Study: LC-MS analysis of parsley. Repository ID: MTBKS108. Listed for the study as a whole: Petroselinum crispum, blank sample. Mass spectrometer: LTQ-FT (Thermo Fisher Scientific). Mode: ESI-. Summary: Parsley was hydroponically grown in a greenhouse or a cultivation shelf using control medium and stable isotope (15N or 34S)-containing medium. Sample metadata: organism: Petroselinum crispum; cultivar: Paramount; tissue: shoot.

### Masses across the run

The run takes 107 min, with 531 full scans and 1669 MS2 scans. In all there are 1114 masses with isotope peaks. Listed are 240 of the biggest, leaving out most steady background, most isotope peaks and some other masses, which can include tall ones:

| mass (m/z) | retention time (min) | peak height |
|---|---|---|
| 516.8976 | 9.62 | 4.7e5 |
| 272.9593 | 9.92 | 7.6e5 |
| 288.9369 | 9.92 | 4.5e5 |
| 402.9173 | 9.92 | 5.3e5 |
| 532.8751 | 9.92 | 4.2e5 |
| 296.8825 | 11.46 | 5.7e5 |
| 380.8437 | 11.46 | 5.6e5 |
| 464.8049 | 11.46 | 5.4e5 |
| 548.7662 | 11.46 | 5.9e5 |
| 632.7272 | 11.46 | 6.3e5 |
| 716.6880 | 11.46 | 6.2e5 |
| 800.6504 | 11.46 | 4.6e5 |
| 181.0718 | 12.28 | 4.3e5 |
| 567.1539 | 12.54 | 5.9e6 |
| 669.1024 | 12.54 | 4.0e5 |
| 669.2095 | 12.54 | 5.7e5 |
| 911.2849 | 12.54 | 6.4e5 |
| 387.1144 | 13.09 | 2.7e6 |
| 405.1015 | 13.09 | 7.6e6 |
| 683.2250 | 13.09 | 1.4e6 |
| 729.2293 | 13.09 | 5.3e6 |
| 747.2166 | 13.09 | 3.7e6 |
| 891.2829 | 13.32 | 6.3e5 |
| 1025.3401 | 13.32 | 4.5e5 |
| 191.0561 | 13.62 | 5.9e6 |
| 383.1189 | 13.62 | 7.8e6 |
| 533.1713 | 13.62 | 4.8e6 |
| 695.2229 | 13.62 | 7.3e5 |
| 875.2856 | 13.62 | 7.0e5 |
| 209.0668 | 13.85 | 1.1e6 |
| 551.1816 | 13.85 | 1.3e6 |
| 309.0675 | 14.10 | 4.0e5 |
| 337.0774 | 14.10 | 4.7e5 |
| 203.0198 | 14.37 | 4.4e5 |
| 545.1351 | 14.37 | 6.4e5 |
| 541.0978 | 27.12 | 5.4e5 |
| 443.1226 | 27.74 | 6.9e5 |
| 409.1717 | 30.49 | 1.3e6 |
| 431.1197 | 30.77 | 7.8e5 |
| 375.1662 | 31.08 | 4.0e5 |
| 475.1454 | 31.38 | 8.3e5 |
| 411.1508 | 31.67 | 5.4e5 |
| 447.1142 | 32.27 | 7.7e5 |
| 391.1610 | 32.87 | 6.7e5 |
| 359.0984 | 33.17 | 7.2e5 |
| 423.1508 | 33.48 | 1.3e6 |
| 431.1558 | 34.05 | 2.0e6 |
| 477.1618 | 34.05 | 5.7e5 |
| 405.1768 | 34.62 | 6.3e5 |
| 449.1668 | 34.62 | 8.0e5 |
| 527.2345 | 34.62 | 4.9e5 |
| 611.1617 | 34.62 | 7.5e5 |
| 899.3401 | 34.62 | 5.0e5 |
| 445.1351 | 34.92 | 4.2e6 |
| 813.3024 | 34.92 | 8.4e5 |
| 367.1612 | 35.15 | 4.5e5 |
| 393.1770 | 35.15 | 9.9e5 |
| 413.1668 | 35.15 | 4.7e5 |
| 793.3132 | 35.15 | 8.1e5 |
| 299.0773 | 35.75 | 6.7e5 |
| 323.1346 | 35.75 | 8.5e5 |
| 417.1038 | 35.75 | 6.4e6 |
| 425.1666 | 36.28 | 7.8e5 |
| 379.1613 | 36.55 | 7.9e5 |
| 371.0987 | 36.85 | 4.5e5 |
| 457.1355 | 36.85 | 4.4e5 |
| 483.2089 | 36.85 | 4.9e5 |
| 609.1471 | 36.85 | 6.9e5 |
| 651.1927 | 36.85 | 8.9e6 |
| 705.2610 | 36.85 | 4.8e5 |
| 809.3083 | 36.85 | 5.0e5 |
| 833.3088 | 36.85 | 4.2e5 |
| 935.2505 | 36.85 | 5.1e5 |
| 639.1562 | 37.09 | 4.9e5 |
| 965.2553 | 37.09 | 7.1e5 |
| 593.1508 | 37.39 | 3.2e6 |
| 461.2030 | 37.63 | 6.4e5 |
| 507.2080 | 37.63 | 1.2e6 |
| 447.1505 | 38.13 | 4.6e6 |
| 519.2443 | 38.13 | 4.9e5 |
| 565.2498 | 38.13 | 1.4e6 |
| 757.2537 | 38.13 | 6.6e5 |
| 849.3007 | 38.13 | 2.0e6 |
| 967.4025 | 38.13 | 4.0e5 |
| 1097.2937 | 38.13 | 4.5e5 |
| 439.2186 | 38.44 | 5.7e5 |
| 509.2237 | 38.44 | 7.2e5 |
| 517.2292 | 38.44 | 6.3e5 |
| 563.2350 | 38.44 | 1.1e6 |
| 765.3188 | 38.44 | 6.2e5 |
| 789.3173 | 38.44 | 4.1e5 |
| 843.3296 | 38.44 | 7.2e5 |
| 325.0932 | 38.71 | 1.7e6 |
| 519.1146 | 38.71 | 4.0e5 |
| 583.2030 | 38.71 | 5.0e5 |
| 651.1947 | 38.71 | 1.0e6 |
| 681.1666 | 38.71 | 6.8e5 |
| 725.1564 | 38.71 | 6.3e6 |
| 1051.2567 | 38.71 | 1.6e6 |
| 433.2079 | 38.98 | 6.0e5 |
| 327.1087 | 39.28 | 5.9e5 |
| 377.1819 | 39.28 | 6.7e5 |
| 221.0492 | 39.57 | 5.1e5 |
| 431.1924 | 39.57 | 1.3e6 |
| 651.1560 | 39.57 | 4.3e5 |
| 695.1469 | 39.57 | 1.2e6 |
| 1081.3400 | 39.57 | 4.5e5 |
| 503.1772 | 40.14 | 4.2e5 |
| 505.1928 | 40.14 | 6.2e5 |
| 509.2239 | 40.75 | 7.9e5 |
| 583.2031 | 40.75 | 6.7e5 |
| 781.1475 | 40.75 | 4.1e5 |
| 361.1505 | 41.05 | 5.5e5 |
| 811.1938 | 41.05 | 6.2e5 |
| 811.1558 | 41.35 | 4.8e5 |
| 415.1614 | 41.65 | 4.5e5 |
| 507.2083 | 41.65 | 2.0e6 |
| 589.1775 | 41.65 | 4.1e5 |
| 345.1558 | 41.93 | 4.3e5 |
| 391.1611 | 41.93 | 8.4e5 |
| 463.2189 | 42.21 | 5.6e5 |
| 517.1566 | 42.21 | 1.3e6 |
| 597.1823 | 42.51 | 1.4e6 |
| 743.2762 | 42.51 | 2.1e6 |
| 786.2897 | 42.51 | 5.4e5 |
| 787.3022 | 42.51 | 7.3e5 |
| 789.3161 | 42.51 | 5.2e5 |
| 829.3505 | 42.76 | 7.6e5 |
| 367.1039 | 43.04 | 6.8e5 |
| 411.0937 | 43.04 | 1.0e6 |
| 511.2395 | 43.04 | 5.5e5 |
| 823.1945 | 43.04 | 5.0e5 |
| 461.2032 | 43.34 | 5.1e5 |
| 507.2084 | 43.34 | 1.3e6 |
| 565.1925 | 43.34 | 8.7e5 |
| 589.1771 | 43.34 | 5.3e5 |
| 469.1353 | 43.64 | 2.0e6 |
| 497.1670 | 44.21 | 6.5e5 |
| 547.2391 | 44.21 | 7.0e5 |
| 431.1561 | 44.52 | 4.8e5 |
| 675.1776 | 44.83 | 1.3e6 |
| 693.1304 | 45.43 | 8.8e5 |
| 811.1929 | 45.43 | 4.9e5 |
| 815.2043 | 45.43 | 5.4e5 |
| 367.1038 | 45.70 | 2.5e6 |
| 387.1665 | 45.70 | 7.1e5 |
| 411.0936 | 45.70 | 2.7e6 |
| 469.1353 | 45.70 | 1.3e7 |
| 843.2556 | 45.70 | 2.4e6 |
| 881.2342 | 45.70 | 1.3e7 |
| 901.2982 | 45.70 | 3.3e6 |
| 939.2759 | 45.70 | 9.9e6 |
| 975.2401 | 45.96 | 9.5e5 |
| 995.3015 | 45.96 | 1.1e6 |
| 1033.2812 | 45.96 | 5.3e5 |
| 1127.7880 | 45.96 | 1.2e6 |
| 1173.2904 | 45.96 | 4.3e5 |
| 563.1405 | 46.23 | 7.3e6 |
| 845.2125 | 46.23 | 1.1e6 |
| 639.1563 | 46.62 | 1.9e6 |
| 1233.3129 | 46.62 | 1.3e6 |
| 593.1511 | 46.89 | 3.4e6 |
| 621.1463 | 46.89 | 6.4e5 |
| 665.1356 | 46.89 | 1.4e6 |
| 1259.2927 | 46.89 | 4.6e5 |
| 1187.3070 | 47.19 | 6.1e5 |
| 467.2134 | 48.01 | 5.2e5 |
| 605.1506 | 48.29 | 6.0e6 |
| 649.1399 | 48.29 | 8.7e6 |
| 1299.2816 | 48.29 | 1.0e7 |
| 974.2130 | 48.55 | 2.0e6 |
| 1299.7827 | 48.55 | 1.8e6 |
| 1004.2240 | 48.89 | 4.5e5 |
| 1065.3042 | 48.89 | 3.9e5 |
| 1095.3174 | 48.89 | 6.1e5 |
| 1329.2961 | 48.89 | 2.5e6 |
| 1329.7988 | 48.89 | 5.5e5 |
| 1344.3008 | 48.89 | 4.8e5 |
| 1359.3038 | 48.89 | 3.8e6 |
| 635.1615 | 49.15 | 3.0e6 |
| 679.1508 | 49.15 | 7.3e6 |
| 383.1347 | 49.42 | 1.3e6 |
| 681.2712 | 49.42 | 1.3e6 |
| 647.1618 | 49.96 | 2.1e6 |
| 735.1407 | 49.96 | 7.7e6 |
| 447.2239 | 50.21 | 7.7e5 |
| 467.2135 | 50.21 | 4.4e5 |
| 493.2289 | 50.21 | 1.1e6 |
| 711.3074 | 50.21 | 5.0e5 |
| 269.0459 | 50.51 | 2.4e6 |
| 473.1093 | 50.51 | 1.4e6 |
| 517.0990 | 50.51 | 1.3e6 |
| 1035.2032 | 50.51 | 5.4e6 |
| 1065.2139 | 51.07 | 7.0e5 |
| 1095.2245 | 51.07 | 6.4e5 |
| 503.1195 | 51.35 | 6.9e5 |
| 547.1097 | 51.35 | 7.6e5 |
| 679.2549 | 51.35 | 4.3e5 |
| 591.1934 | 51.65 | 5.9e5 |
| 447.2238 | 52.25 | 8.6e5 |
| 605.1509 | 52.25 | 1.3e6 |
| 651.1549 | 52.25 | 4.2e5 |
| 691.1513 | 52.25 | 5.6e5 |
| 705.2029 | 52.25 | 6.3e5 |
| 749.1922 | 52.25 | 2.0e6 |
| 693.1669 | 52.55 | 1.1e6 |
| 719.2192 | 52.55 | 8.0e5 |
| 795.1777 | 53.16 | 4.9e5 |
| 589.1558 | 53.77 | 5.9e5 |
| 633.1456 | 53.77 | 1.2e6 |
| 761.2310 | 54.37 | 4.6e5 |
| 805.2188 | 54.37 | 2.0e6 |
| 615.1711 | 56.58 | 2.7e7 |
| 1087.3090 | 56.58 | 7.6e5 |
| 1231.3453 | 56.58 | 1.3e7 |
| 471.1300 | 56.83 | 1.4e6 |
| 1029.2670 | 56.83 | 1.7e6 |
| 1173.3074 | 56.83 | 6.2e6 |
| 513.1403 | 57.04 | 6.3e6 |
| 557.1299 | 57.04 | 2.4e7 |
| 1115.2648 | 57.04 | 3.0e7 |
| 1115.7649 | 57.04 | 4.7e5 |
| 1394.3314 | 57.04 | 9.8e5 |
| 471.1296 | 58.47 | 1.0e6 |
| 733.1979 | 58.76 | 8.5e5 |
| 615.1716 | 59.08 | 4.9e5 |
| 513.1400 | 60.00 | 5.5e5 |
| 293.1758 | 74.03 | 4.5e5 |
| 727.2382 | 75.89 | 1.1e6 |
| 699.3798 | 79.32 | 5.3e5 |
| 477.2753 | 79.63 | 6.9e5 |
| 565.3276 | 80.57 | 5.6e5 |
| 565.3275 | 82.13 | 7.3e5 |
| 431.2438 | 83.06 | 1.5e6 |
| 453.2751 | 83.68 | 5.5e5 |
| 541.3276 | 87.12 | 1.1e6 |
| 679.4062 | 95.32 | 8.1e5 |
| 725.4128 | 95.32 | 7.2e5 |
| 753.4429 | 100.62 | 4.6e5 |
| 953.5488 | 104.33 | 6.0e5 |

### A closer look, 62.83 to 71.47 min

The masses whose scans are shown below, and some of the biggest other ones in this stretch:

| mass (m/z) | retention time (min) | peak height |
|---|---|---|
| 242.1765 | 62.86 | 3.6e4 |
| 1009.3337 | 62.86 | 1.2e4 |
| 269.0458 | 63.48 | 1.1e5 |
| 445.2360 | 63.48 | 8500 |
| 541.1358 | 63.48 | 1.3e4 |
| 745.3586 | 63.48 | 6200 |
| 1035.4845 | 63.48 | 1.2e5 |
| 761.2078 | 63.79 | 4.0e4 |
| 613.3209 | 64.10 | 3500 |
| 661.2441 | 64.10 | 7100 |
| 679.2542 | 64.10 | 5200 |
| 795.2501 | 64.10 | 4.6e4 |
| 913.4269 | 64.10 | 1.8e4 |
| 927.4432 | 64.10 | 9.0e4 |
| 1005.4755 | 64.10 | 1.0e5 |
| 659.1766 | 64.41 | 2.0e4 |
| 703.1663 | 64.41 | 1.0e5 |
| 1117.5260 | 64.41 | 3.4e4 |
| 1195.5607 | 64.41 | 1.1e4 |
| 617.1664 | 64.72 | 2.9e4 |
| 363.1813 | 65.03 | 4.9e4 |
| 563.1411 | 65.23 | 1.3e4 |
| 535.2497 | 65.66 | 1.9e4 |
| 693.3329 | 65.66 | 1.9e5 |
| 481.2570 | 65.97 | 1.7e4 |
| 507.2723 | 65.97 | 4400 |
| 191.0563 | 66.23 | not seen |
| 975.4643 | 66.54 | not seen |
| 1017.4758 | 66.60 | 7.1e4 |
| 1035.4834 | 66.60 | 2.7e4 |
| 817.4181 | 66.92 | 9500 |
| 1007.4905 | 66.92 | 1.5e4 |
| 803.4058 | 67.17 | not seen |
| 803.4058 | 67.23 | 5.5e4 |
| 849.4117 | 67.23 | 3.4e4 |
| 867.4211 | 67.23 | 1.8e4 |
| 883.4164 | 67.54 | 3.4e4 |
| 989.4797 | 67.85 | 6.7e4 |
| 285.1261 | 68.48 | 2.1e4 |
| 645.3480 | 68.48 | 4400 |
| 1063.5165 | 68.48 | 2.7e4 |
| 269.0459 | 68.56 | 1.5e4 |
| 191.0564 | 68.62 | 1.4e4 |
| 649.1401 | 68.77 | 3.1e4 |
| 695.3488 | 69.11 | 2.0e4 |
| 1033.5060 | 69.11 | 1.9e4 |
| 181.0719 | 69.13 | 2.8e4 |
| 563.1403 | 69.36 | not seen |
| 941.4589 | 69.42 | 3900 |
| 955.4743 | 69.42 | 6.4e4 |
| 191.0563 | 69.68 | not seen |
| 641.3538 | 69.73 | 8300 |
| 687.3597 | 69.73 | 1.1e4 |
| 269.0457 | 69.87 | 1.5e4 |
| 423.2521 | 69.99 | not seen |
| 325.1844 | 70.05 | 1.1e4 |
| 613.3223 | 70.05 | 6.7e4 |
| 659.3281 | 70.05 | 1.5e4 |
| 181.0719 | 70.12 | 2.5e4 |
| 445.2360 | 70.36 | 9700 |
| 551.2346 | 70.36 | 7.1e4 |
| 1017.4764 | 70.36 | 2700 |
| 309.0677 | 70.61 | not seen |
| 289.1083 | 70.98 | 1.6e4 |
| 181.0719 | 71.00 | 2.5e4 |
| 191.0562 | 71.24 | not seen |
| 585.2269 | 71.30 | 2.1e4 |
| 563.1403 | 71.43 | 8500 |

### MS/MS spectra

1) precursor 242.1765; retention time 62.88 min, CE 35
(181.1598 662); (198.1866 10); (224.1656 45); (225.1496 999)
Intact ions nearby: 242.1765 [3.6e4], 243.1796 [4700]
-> Ion C13H24NO3-, likely [M-H]- of C13H25NO3; structure open. Likely class: Fatty Acyls.
Ranked candidates for C13H25NO3 [M-H]-:
- 13-amino-13-oxotridecanoic acid, NC(=O)CCCCCCCCCCCC(=O)O (in silico) (0.17)
- not listed (0.83)
Annotated peaks:
- 181.1598 C12H21O- (loss of CH3NO2)
- 224.1656 C13H22NO2- (loss of H2O)
- 225.1496 C13H21O3- (loss of NH3)

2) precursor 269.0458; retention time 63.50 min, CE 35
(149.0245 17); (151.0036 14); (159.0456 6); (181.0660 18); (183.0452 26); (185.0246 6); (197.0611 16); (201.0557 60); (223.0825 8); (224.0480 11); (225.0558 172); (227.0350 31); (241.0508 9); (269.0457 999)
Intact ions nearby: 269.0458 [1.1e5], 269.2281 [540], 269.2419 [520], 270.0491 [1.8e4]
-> Composition C15H9O5-; not identified further. Possibly formed in the source.
Annotated peaks:
- 149.0245 C8H5O3-
- 181.0660 C13H9O- (loss of C2O4)
- 183.0452 C12H7O2- (loss of C3H2O3)
- 197.0611 C13H9O2- (loss of C2O3)
- 225.0558 C14H9O3- (loss of CO2)
- 227.0350 C13H7O4- (loss of C2H2O)
- 241.0508 C14H9O4- (loss of CO)
- 269.0457 C15H9O5- (precursor)

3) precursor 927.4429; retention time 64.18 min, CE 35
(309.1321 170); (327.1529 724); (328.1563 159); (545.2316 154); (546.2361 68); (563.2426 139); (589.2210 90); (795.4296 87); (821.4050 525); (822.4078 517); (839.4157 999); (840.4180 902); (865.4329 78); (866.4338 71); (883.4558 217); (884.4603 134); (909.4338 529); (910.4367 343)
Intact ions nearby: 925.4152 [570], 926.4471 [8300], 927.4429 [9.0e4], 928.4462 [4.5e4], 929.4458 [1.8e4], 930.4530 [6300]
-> Precursor loses H2O to 909.4338, CO2 to 883.4558. No confident formula. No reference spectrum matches.

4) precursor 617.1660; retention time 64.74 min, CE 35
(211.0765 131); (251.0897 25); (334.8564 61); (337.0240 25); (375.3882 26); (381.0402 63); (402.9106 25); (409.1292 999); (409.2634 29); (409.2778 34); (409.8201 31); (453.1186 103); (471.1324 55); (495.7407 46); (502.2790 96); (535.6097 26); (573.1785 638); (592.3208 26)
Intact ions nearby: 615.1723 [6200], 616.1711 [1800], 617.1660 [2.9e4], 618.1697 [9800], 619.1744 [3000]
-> Tentative composition C33H29O12-.
Annotated peaks:
- 211.0765 C14H11O2-
- 409.1292 C23H21O7-
- 453.1186 C24H21O9-
- 573.1785 C32H29O10- (loss of CO2)

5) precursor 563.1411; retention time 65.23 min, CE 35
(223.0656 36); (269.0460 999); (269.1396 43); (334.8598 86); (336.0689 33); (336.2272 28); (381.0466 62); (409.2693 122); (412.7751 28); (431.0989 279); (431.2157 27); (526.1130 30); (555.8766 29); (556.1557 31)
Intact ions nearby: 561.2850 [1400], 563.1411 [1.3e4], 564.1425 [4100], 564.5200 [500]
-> Ion C26H27O14-, likely [M-H]- of C26H28O14; structure open.
Ranked candidates for C26H28O14 [M-H]-:
- Apiin, O=c1cc(-c2ccc(O)cc2)oc2cc(OC3OC(CO)C(O)C(O)C3OC3OCC(O)(CO)C3O)cc(O)c12 (0.17)
- O=c1cc(OC2OC(CO)C(O)C(O)C2OC2OCC(O)(CO)C2O)cc2oc(-c3ccc(O)cc3)cc(O)c1-2 (0.07)
- O=c1cc(-c2ccc(OC3OC(CO)C(OC4OC(CO)C(O)C4O)C(O)C3O)cc2)oc2cc(O)cc(O)c12 (0.05)
- lucidin 3-O-beta-primveroside, O=C1c2ccccc2C(=O)c2c1cc(OC1OC(COC3OCC(O)C(O)C3O)C(O)C(O)C1O)c(CO)c2O (0.05)
- O=c1cc(-c2ccc(O)cc2)oc2cc(OC3OC(CO)C(O)C(O)C3OC3OCC(O)C(O)C3O)cc(O)c12 (0.04)
- not listed (0.62)
Annotated peaks:
- 269.0460 C15H9O5-
- 269.1396 C14H21O5-
- 381.0466 C16H13O11-
- 431.0989 C21H19O10-

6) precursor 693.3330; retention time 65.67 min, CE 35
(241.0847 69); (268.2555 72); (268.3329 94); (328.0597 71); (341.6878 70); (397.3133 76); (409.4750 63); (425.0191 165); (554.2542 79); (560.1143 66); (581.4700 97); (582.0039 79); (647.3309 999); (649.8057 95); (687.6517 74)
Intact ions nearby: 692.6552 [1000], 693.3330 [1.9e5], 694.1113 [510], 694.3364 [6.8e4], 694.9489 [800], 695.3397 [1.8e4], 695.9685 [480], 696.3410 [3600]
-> Tentative composition C32H53O16-.
Annotated peaks:
- 425.0191 C13H13O16-
- 647.3309 C31H51O14- (loss of CH2O2)

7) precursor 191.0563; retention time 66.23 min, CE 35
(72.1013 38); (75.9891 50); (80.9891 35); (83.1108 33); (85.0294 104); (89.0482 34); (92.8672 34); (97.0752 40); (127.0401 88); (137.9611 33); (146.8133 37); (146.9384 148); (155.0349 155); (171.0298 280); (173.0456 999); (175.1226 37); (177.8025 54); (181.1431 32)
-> Ion C7H11O6-, likely [M-H]- of C7H12O6; structure open.
Ranked candidates for C7H12O6 [M-H]-:
- Quinic acid, O=C(O)C1(O)CC(O)C(O)C(O)C1 (0.32)
- 2-epi-5-epi-valiolone, O=C1CC(O)(CO)C(O)C(O)C1O (0.05)
- not listed (0.63)
Annotated peaks:
- 85.0294 C4H5O2-
- 127.0401 C6H7O3- (loss of CH2O2 + H2O)
- 155.0349 C7H7O4- (loss of 2 H2O)
- 173.0456 C7H9O5- (loss of H2O)

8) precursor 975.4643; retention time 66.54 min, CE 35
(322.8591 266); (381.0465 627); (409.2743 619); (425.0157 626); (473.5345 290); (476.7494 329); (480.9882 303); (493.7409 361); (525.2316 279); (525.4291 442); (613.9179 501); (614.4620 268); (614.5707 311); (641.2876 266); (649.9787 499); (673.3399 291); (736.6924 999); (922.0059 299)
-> Tentative composition C47H77O17P2-. Much of the strong signal is not assigned to this ion.

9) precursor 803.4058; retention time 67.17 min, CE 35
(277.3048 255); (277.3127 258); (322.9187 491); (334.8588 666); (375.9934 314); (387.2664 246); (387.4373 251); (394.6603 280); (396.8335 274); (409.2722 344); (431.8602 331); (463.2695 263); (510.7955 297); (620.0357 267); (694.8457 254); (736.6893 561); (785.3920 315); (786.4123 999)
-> Tentative composition C39H63O17-. Much of the strong signal is not assigned to this ion.

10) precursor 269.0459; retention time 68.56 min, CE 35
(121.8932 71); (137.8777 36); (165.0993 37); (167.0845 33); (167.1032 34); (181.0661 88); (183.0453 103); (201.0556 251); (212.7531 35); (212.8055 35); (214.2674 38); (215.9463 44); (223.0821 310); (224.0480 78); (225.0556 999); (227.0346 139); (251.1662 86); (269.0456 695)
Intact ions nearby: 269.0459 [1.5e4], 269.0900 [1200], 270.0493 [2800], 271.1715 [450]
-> Tentative composition C15H9O5-. This spectrum alone may not be enough to confirm it.
Ranked candidates for C15H10O5 [M-H]-:
- 3-(2,4-dihydroxyphenyl)-7-hydroxychromen-2-one, O=c1oc2cc(O)ccc2cc1-c1ccc(O)cc1O (in silico) (0.04)
- Pelargonidin, [O-]c1cc2c(O)cc(O)cc2[o+]c1-c1ccc(O)cc1 (0.03)
- 6,8-dihydroxy-3-(4-hydroxyphenyl)isochromen-1-one, O=c1oc(-c2ccc(O)cc2)cc2cc(O)cc(O)c12 (0.03)
- not listed (0.90)
Annotated peaks:
- 181.0661 C13H9O- (loss of C2O4)
- 183.0453 C12H7O2- (loss of C3H2O3)
- 225.0556 C14H9O3- (loss of CO2)
- 227.0346 C13H7O4- (loss of C2H2O)
- 269.0456 C15H9O5- (precursor)

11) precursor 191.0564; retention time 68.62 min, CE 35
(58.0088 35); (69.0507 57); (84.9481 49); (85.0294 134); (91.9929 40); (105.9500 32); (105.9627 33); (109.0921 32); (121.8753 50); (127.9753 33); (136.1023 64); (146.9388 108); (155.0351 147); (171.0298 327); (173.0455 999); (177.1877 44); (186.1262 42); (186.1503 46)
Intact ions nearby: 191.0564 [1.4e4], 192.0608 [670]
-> Tentatively Quinic acid, O=C(O)C1(O)CC(O)C(O)C(O)C1 (C7H12O6, [M-H]-).
Ranked candidates for C7H12O6 [M-H]-:
- Quinic acid, O=C(O)C1(O)CC(O)C(O)C(O)C1 (0.56)
- 2-epi-5-epi-valiolone, O=C1CC(O)(CO)C(O)C(O)C1O (0.05)
- not listed (0.39)
Annotated peaks:
- 85.0294 C4H5O2-
- 155.0351 C7H7O4- (loss of 2 H2O)
- 173.0455 C7H9O5- (loss of H2O)

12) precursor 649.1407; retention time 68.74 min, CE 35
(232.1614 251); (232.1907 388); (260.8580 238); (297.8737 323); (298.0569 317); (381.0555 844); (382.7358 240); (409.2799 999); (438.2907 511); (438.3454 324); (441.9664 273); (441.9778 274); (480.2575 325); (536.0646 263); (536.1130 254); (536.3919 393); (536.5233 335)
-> Tentative composition C29H29O17-. This scan alone may not settle the call. Much of the strong signal is not assigned to this ion.

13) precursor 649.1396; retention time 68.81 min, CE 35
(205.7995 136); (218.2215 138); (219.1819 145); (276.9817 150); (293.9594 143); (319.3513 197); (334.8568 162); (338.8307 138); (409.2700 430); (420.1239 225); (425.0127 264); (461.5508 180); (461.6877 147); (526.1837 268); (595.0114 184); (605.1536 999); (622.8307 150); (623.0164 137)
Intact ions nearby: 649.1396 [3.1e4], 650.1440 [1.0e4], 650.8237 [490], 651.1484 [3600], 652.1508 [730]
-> Tentative composition C29H29O17-. This scan alone may not settle the call. Much of the strong signal is not assigned to this ion.

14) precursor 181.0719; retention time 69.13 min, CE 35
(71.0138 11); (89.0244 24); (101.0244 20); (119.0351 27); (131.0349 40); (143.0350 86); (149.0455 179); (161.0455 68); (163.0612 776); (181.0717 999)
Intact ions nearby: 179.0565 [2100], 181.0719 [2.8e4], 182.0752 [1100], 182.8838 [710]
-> Likely Mannitol, OCC(O)C(O)C(O)C(O)CO or a close isomer (C6H14O6, [M-H]-). Likely class: Organooxygen compounds.
Annotated peaks:
- 131.0349 C5H7O4-
- 149.0455 C5H9O5- (loss of CH4O)
- 163.0612 C6H11O5- (loss of H2O)
- 181.0717 C6H13O6- (precursor)

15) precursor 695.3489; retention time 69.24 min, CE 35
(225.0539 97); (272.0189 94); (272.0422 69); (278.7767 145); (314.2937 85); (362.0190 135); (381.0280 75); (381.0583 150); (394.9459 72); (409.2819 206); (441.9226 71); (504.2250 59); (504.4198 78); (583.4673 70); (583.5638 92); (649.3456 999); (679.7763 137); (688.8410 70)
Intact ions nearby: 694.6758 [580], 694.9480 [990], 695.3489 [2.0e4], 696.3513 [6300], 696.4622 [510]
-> Tentative composition C32H55O16-.
Annotated peaks:
- 409.2819 C20H41O8-
- 649.3456 C31H53O14- (loss of CH2O2)

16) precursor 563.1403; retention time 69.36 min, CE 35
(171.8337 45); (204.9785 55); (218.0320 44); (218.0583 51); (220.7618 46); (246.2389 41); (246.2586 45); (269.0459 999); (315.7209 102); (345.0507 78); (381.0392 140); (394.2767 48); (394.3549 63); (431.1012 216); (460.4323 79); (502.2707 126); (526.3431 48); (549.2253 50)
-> Ion C26H27O14-, likely [M-H]- of C26H28O14; structure open.
Ranked candidates for C26H28O14 [M-H]-:
- Apiin, O=c1cc(-c2ccc(O)cc2)oc2cc(OC3OC(CO)C(O)C(O)C3OC3OCC(O)(CO)C3O)cc(O)c12 (0.09)
- O=c1cc(-c2ccc(O)cc2)oc2cc(OC3OC(CO)C(OC4OCC(O)(CO)C4O)C(O)C3O)cc(O)c12 (0.05)
- O=c1cc(-c2ccc(OC3OC(CO)C(OC4OC(CO)C(O)C4O)C(O)C3O)cc2)oc2cc(O)cc(O)c12 (0.04)
- lucidin 3-O-beta-primveroside, O=C1c2ccccc2C(=O)c2c1cc(OC1OC(COC3OCC(O)C(O)C3O)C(O)C(O)C1O)c(CO)c2O (0.04)
- O=c1c(-c2ccc(O)cc2)coc2cc(OC3OC(COC4OCC(O)C(O)C4O)C(O)C(O)C3O)cc(O)c12 (0.03)
- not listed (0.75)
Annotated peaks:
- 269.0459 C15H9O5-

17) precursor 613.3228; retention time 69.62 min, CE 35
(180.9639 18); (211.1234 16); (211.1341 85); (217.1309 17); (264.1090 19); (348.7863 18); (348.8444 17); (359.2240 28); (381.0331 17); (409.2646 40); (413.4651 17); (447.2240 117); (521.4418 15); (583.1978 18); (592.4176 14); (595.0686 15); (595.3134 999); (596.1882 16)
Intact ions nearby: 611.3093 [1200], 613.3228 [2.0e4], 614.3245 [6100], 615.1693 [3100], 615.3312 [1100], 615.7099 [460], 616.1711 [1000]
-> Precursor loses H2O to 595.3134. Ranked ion formulas (unconfirmed): C32H45N4O8- 0.12. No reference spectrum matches.

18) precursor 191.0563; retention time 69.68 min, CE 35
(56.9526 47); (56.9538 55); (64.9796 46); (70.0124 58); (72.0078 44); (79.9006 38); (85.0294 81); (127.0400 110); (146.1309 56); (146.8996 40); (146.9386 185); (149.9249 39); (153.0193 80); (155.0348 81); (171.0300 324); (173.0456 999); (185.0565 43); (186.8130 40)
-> Tentatively Quinic acid, O=C(O)C1(O)CC(O)C(O)C(O)C1 (C7H12O6, [M-H]-).
Ranked candidates for C7H12O6 [M-H]-:
- Quinic acid, O=C(O)C1(O)CC(O)C(O)C(O)C1 (0.56)
- 1,2,2,3-tetrahydroxycyclohexane-1-carboxylic acid, O=C(O)C1(O)CCCC(O)C1(O)O (0.03)
- not listed (0.41)
Annotated peaks:
- 85.0294 C4H5O2-
- 127.0400 C6H7O3- (loss of CH2O2 + H2O)
- 155.0348 C7H7O4- (loss of 2 H2O)
- 173.0456 C7H9O5- (loss of H2O)

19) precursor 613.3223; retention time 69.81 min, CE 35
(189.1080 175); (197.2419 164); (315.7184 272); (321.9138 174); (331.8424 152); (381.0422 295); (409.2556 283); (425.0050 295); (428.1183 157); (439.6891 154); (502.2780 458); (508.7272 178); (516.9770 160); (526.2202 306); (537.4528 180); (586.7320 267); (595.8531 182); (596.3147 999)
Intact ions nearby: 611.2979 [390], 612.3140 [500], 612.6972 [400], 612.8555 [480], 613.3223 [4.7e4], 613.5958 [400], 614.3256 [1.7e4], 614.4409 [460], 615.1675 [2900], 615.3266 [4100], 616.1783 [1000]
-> Composition C31H49O12-; not identified further. This scan alone may not settle the call. Much of the strong signal is not assigned to this ion.

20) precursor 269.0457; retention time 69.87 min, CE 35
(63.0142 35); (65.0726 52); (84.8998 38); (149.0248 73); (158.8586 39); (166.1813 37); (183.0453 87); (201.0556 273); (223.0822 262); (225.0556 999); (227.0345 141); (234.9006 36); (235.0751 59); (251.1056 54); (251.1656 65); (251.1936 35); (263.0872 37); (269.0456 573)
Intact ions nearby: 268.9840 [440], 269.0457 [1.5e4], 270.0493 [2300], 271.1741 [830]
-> Tentative composition C15H9O5-. This spectrum alone may not be enough to confirm it.
Ranked candidates for C15H10O5 [M-H]-:
- 3-(2,4-dihydroxyphenyl)-7-hydroxychromen-2-one, O=c1oc2cc(O)ccc2cc1-c1ccc(O)cc1O (in silico) (0.04)
- Pelargonidin, [O-]c1cc2c(O)cc(O)cc2[o+]c1-c1ccc(O)cc1 (0.03)
- 6,8-dihydroxy-3-(4-hydroxyphenyl)isochromen-1-one, O=c1oc(-c2ccc(O)cc2)cc2cc(O)cc(O)c12 (0.03)
- not listed (0.90)
Annotated peaks:
- 149.0248 C8H5O3-
- 183.0453 C12H7O2- (loss of C3H2O3)
- 225.0556 C14H9O3- (loss of CO2)
- 227.0345 C13H7O4- (loss of C2H2O)
- 269.0456 C15H9O5- (precursor)

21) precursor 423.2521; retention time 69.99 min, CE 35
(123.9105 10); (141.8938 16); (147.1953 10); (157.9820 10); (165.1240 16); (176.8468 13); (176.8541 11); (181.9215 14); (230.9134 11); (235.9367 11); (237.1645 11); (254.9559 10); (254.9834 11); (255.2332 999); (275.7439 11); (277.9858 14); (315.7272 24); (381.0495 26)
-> Tentative composition C20H40O7P-. This scan alone may not settle the call.
Ranked candidates for C20H41O7P [M-H]-:
- CCCCCCCCCCCCCCCC(=O)OCC(O)COP(=O)(O)OC (0.11)
- not listed (0.89)
Annotated peaks:
- 255.2332 C16H31O2-

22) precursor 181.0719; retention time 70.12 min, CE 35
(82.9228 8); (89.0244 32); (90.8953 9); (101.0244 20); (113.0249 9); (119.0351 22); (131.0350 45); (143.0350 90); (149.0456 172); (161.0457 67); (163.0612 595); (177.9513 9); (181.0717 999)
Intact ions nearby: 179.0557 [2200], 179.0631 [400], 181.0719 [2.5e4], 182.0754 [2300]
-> Likely Mannitol, OCC(O)C(O)C(O)C(O)CO or a close isomer (C6H14O6, [M-H]-). Likely class: Organooxygen compounds.
Annotated peaks:
- 89.0244 C3H5O3- (loss of C3H8O3)
- 131.0350 C5H7O4-
- 149.0456 C5H9O5- (loss of CH4O)
- 163.0612 C6H11O5- (loss of H2O)
- 181.0717 C6H13O6- (precursor)

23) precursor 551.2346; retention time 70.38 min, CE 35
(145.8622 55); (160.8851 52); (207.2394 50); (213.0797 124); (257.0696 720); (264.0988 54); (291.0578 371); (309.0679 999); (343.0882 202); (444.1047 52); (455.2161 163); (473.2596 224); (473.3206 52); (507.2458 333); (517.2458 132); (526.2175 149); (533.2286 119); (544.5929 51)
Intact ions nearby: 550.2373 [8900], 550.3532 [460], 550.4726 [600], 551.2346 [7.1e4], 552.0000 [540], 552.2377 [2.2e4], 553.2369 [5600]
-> Precursor loses H2S to 517.2458, CO2 to 507.2458. No confident formula. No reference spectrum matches.

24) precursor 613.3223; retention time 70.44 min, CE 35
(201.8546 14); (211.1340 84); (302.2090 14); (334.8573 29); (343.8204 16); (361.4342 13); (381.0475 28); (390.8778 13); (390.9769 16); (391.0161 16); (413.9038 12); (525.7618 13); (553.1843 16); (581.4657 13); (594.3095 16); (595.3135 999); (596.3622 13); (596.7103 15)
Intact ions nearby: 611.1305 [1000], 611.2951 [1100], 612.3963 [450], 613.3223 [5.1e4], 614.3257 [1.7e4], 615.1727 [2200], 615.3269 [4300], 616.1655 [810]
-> Tentative composition C31H49O12-.
Annotated peaks:
- 211.1340 C12H19O3-
- 595.3135 C31H47O11- (loss of H2O)

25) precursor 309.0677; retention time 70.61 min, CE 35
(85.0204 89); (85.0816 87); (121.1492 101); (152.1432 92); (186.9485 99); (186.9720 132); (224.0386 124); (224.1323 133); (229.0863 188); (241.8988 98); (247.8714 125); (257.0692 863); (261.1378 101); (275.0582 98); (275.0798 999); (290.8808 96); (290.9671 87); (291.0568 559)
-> Precursor loses H2O to 291.0568, H2S to 275.0798. Ranked ion formulas (unconfirmed): C10H18N2O5PS- 0.15. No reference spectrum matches.

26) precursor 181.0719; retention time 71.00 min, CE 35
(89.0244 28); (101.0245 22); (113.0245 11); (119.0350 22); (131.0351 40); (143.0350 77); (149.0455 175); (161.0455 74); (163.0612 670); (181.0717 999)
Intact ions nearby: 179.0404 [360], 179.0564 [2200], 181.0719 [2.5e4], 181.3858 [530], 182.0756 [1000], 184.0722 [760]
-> Likely Mannitol, OCC(O)C(O)C(O)C(O)CO or a close isomer (C6H14O6, [M-H]-). Likely class: Organooxygen compounds.
Annotated peaks:
- 89.0244 C3H5O3- (loss of C3H8O3)
- 131.0351 C5H7O4-
- 149.0455 C5H9O5- (loss of CH4O)
- 163.0612 C6H11O5- (loss of H2O)
- 181.0717 C6H13O6- (precursor)

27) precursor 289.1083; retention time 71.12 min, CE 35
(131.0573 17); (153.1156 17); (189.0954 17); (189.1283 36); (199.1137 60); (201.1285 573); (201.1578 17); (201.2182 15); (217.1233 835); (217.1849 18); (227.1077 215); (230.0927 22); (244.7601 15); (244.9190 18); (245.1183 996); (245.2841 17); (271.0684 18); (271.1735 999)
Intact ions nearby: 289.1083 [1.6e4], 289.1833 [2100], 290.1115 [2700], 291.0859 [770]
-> Ion C16H17O5-, likely [M-H]- of C16H18O5; structure open.
Ranked candidates for C16H18O5 [M-H]-:
- Yukonin, CC12CCCC3(C)C4=CC(=O)OC(O)C4=CC(OC1=O)C23 (0.10)
- C=C1C(=O)OC2C1CCCC1(C)OC13C=CC(=O)OC23C (0.04)
- not listed (0.86)
Annotated peaks:
- 199.1137 C14H15O- (loss of C2H2O4)
- 201.1285 C14H17O- (loss of C2O4)
- 217.1233 C14H17O2- (loss of C2O3)
- 227.1077 C15H15O2- (loss of CH2O3)
- 245.1183 C15H17O3- (loss of CO2)

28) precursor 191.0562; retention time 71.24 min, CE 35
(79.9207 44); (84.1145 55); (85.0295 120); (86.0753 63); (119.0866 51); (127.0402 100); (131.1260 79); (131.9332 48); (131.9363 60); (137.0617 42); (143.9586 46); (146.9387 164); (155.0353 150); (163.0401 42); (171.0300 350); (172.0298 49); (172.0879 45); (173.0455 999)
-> Tentatively Quinic acid, O=C(O)C1(O)CC(O)C(O)C(O)C1 (C7H12O6, [M-H]-).
Ranked candidates for C7H12O6 [M-H]-:
- Quinic acid, O=C(O)C1(O)CC(O)C(O)C(O)C1 (0.56)
- 2-epi-5-epi-valiolone, O=C1CC(O)(CO)C(O)C(O)C1O (0.06)
- not listed (0.38)
Annotated peaks:
- 85.0295 C4H5O2-
- 127.0402 C6H7O3- (loss of CH2O2 + H2O)
- 155.0353 C7H7O4- (loss of 2 H2O)
- 173.0455 C7H9O5- (loss of H2O)

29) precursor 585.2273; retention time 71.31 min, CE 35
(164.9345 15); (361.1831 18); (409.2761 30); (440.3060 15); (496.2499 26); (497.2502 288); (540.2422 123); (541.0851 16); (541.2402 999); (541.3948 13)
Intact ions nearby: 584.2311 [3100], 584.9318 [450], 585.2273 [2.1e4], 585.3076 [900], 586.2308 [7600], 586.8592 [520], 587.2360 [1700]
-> Tentatively Cc1cc(-c2cc(C)c(-c3cc(C)c(-c4ccc(C(=O)O)c(O)c4)cc3C)cc2C)c(C)cc1-c1ccc(C(=O)O)c(O)c1 (C38H34O6, [M-H]-).
Ranked candidates for C38H34O6 [M-H]-:
- Cc1cc(-c2cc(C)c(-c3cc(C)c(-c4ccc(C(=O)O)c(O)c4)cc3C)cc2C)c(C)cc1-c1ccc(C(=O)O)c(O)c1 (0.60)
- not listed (0.40)
Annotated peaks:
- 497.2502 C36H33O2- (loss of C2O4)
- 541.2402 C37H33O4- (loss of CO2)

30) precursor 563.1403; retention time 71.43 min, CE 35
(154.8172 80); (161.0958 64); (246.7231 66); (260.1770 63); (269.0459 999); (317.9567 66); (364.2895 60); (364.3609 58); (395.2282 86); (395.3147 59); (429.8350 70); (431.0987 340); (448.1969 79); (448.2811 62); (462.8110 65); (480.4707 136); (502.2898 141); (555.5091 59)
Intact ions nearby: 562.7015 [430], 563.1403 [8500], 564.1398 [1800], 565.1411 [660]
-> Tentative composition C26H27O14-.
Annotated peaks:
- 269.0459 C15H9O5-
- 431.0987 C21H19O10-

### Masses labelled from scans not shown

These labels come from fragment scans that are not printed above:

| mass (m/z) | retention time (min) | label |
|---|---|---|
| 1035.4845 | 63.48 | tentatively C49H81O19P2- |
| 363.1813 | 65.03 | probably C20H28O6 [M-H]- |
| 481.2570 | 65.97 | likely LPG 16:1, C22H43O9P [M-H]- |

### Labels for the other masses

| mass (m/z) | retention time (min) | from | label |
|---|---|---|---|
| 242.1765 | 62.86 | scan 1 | probably C13H25NO3 [M-H]- |
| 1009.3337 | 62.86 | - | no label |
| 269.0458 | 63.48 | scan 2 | C15H9O5- |
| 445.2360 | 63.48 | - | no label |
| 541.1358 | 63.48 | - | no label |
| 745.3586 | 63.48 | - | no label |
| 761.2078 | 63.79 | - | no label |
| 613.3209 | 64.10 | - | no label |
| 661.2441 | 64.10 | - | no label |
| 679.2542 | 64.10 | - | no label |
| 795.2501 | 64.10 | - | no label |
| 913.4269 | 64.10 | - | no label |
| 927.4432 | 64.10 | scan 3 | no label |
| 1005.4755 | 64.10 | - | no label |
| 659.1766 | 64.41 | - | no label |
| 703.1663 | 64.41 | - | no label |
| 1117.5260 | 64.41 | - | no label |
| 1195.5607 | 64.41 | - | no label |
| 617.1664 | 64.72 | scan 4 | tentatively C33H29O12- |
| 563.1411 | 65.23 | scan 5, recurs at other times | probably C26H28O14 [M-H]- (perhaps background, or a peak's tail) |
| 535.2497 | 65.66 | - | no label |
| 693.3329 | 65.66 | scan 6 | tentatively C32H53O16- |
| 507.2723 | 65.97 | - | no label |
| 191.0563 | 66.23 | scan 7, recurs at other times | probably C7H12O6 [M-H]- (not in the survey scan, so doubtful) (perhaps background, or a peak's tail) |
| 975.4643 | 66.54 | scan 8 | tentatively C47H77O17P2- (the spectrum may be mixed) (not in the survey scan, so doubtful) |
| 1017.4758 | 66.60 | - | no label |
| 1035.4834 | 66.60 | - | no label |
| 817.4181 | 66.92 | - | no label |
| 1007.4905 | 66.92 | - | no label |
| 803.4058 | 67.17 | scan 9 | tentatively C39H63O17- (the spectrum may be mixed) (not in the survey scan, so doubtful) |
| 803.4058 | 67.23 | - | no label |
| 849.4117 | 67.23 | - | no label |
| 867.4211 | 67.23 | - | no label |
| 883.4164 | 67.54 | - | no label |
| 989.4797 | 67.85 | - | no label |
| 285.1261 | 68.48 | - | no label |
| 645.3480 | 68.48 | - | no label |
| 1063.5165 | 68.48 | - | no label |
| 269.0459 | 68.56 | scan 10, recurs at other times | tentatively C15H9O5- (perhaps background, or a peak's tail) |
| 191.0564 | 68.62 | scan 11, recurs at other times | tentatively Quinic acid, C7H12O6 [M-H]- (perhaps background, or a peak's tail) |
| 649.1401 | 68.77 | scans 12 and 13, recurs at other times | tentatively C29H29O17- (the spectrum may be mixed) (perhaps background, or a peak's tail) |
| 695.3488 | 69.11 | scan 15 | tentatively C32H55O16- |
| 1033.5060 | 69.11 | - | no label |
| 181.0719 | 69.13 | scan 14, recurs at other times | likely Mannitol or an isomer, C6H14O6 [M-H]- (perhaps background, or a peak's tail) |
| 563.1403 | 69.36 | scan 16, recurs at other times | probably C26H28O14 [M-H]- (not in the survey scan, so doubtful) (perhaps background, or a peak's tail) |
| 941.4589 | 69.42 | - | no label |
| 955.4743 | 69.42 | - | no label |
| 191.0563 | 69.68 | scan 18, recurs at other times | tentatively Quinic acid, C7H12O6 [M-H]- (not in the survey scan, so doubtful) (perhaps background, or a peak's tail) |
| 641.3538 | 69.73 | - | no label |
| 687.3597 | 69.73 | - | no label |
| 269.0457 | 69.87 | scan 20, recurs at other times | tentatively C15H9O5- (perhaps background, or a peak's tail) |
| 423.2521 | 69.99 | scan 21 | tentatively C20H40O7P- (not in the survey scan, so doubtful) |
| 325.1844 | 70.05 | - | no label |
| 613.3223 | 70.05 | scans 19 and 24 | probably C31H49O12- (the spectrum may be mixed) |
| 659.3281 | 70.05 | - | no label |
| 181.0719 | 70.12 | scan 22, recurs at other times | likely Mannitol or an isomer, C6H14O6 [M-H]- (perhaps background, or a peak's tail) |
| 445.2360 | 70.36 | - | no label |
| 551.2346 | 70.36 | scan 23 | no label |
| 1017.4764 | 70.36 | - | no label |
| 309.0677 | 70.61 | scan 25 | no label |
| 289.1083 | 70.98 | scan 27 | probably C16H18O5 [M-H]- |
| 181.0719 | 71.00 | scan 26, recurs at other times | likely Mannitol or an isomer, C6H14O6 [M-H]- (perhaps background, or a peak's tail) |
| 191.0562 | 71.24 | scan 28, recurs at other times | tentatively Quinic acid, C7H12O6 [M-H]- (not in the survey scan, so doubtful) (perhaps background, or a peak's tail) |
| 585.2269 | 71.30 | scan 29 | tentatively Cc1cc(-c2cc(C)c(-c3cc(C)c(-c4ccc(C(=O)O)c(O)c4)cc3C)cc2C)c(C)cc1-c1ccc(C(=O)O)c(O)c1, C38H34O6 [M-H]- |
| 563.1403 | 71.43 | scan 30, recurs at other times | tentatively C26H27O14- (perhaps background, or a peak's tail) |